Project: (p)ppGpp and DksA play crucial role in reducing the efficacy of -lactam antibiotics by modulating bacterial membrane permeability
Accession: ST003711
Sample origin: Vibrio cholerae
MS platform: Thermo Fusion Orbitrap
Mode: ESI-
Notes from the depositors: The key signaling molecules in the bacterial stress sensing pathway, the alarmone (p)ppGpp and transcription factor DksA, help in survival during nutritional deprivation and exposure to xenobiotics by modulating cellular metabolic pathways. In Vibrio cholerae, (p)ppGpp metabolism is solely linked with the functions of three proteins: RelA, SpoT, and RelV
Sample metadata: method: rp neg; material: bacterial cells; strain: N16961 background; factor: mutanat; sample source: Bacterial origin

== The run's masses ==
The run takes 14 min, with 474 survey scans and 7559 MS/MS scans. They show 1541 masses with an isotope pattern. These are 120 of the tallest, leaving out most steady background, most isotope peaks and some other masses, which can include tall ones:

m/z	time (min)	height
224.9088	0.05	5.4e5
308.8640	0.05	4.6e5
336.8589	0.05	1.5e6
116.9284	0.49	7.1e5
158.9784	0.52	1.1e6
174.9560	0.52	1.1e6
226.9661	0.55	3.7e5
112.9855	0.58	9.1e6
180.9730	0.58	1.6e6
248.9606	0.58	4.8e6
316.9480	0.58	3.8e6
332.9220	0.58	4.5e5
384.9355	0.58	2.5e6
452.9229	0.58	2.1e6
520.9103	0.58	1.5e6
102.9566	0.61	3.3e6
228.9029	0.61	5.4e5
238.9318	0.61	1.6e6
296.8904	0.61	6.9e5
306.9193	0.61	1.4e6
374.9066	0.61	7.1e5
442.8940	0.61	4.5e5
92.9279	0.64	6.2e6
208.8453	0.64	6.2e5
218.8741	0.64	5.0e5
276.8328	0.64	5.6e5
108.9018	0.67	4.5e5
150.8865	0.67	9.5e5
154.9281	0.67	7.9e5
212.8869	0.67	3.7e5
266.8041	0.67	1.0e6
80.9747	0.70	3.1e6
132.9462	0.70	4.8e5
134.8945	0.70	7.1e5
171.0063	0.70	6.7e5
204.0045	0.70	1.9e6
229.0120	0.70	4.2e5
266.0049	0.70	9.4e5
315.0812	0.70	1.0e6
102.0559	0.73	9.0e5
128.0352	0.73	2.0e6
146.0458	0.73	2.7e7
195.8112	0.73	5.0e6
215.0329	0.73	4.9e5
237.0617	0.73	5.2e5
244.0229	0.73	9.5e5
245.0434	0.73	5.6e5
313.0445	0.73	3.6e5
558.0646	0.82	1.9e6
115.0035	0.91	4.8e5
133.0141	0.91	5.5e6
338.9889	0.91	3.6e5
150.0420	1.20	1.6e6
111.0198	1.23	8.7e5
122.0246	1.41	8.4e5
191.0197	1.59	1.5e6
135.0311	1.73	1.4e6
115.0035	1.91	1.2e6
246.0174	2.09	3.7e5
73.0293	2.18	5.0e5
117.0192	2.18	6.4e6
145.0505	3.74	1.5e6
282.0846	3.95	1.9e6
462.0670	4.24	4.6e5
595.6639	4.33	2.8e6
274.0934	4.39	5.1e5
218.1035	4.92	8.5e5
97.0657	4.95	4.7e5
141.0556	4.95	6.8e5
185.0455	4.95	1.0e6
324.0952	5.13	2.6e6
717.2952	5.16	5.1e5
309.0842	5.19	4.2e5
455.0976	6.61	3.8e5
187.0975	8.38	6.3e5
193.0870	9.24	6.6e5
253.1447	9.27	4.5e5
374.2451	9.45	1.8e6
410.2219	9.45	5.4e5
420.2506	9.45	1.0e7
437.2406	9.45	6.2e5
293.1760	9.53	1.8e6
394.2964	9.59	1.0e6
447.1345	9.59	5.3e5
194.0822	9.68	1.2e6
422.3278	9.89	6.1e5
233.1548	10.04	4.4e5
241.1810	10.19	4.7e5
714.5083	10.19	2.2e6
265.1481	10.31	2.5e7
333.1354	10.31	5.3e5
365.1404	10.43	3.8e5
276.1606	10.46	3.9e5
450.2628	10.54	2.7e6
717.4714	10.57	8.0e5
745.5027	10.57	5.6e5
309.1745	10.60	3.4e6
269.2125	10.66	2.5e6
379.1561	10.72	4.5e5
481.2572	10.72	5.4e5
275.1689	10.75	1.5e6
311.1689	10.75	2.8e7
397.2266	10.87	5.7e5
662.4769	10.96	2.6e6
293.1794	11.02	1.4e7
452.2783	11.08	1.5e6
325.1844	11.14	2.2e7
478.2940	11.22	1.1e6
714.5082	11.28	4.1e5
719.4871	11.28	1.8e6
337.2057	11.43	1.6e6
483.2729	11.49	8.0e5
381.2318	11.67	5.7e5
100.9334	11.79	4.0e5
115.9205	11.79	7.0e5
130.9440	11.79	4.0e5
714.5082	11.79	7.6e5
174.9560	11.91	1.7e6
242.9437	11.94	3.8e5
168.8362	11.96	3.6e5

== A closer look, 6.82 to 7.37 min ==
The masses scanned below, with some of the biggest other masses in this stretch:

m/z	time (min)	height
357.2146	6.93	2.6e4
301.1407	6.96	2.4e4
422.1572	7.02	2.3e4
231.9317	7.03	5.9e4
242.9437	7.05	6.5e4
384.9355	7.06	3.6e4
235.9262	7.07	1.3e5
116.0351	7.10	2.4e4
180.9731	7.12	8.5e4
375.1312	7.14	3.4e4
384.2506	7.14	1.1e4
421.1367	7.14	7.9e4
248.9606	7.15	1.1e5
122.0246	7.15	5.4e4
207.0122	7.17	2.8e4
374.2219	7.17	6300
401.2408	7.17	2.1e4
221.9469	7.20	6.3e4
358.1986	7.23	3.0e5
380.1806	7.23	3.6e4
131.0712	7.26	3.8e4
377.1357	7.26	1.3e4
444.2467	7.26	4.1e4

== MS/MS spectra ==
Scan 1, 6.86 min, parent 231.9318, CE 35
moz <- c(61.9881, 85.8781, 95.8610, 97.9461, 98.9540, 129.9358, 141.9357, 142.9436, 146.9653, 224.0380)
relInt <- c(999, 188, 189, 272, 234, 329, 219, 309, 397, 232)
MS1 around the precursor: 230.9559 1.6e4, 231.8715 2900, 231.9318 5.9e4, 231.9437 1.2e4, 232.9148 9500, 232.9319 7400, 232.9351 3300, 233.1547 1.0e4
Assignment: Likely inorganic or metal-containing ion.

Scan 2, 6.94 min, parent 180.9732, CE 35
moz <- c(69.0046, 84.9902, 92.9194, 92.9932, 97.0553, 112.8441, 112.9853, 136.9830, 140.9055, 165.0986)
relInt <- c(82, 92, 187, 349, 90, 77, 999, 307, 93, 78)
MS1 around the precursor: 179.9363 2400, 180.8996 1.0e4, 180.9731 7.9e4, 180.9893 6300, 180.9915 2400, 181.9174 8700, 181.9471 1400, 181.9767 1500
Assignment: Likely inorganic or metal-containing ion.

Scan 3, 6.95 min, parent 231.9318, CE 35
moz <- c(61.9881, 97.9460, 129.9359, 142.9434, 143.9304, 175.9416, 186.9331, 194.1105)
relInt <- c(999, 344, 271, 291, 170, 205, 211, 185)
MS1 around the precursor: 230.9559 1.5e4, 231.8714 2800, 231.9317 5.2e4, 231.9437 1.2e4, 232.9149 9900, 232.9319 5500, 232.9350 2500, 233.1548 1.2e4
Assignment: Likely inorganic or metal-containing ion.

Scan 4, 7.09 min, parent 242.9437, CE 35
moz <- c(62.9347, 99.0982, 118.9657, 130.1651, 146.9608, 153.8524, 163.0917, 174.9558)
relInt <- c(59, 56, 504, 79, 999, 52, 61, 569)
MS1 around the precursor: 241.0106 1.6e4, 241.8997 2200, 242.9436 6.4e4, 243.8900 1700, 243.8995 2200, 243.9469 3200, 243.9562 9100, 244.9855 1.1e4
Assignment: Likely inorganic or metal-containing ion.

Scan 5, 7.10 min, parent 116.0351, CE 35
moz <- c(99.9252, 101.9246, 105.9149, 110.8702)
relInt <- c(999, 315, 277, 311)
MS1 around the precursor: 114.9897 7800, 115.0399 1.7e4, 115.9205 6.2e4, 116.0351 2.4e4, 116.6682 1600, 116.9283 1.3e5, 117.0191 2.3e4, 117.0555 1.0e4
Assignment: The ion is C4H6NO3-. A better scan would help confirm this. Much of the strong signal is not assigned to this ion. The spectrum may be mixed.

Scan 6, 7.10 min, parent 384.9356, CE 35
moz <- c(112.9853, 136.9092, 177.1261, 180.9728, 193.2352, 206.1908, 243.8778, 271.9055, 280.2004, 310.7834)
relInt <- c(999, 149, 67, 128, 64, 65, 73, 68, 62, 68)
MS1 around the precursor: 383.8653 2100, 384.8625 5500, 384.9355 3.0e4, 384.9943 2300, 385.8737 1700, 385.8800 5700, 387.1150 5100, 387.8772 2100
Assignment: Probably not a sample metabolite as such: salt cluster ion, C6O6F9Na2-.

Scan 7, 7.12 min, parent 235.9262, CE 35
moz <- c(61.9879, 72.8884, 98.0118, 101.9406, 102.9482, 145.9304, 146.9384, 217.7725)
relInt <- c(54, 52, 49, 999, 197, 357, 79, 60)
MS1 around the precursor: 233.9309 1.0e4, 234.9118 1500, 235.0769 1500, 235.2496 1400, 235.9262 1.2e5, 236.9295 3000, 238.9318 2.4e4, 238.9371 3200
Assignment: Likely inorganic or metal-containing ion.

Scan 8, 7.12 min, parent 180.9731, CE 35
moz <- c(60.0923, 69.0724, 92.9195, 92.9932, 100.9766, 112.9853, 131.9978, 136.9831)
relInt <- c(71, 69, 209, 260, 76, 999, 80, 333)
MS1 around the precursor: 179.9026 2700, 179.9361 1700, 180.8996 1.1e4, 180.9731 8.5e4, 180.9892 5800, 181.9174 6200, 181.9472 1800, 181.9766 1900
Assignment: Likely Trifluoroacetic acid, O=C(O)C(F)(F)F (C2HF3O2, [M-H+HCOONa]-). This ion alone may not settle the call.
Peak assignments:
112.9853 C2F3O2- (loss of CHNaO2)
136.9831 C2HF3NaO2- (loss of CO2)

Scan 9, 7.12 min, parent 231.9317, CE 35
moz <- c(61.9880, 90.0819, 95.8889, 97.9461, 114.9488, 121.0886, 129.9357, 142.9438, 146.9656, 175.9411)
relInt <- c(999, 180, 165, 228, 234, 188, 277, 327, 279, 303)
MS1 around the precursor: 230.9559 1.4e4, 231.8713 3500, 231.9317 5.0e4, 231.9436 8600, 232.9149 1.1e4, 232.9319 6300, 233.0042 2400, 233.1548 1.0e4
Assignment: Likely inorganic or metal-containing ion.

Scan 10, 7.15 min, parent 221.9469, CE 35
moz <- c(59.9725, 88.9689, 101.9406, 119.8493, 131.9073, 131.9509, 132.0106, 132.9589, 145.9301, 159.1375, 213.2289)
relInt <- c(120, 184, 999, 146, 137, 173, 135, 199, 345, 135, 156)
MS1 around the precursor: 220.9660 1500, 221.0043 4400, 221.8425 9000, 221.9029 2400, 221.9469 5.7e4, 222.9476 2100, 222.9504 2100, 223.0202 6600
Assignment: Likely inorganic or metal-containing ion.

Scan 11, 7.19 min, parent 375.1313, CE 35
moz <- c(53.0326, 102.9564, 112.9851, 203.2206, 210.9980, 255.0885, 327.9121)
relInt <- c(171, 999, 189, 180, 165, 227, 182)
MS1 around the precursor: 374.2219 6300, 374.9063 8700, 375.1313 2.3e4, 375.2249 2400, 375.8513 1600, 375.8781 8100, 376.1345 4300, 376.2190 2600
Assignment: The ion is C17H19N4O6-. This ion alone may not settle the call. Much of the strong signal is not assigned to this ion.

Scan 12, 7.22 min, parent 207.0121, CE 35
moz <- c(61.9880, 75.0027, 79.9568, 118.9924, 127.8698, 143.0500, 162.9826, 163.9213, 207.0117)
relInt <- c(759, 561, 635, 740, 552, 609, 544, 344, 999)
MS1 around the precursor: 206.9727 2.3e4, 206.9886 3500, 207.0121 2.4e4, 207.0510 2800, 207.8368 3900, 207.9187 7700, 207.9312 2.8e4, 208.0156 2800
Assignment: The ion is C10H7O3S-. Much of the strong signal is not assigned to this ion. The spectrum may be mixed.

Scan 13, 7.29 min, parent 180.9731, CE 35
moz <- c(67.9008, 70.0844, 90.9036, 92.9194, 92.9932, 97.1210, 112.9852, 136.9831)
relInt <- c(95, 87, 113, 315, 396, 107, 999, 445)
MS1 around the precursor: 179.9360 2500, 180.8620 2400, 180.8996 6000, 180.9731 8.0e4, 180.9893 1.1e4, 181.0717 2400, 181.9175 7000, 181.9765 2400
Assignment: Likely inorganic or metal-containing ion.

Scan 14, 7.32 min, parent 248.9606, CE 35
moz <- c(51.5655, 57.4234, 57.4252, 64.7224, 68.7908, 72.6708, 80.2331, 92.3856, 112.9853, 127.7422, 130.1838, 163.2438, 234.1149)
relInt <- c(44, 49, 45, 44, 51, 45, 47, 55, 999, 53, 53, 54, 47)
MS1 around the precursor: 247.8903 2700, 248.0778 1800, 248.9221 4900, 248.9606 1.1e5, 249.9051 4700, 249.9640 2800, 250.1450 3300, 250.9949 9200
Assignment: Likely inorganic or metal-containing ion. A better scan would help confirm this.

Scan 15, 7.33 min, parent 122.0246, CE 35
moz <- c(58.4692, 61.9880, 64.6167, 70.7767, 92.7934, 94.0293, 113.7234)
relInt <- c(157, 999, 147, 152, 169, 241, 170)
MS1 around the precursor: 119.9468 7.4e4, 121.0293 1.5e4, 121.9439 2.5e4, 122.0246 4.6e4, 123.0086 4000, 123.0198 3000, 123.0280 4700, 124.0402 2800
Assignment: Best ion formula, uncertain: C6H4NO2-. Much of the strong signal is not assigned to this ion.

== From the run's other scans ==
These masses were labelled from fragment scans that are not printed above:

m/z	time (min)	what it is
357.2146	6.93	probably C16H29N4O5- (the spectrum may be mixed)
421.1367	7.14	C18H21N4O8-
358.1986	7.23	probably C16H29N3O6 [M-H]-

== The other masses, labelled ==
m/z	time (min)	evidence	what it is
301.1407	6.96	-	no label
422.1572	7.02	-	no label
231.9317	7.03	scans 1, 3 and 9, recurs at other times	probably an inorganic or metal-containing ion (perhaps background, or a peak's tail)
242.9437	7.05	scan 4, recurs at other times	probably an inorganic or metal-containing ion (perhaps background, or a peak's tail)
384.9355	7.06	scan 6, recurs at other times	probably a salt cluster ion (perhaps background, or a peak's tail)
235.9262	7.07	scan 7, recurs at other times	probably an inorganic or metal-containing ion (perhaps background, or a peak's tail)
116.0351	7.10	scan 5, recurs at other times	probably C4H6NO3- (the spectrum may be mixed) (perhaps background, or a peak's tail)
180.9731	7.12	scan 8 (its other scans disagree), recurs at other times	likely Trifluoroacetic acid, C2HF3O2 [M-H+HCOONa]-, usually a lab contaminant (perhaps background, or a peak's tail)
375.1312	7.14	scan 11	probably C17H19N4O6- (the spectrum may be mixed)
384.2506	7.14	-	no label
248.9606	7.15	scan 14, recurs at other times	probably an inorganic or metal-containing ion (perhaps background, or a peak's tail)
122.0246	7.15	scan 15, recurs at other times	tentatively C6H4NO2- (the spectrum may be mixed) (perhaps background, or a peak's tail)
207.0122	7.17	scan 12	probably C10H7O3S- (the spectrum may be mixed)
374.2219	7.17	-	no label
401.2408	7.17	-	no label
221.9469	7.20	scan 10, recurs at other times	probably an inorganic or metal-containing ion (perhaps background, or a peak's tail)
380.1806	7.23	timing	probably [M+Na-2H]- of the molecule that gives 358.1986 (C16H29N3O6)
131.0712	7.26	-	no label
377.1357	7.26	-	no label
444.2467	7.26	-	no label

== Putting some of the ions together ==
- At 7.23 min, 2 masses probably come from one molecule, C16H29N3O6: 358.1986 [M-H]- and 380.1806 [M+Na-2H]-.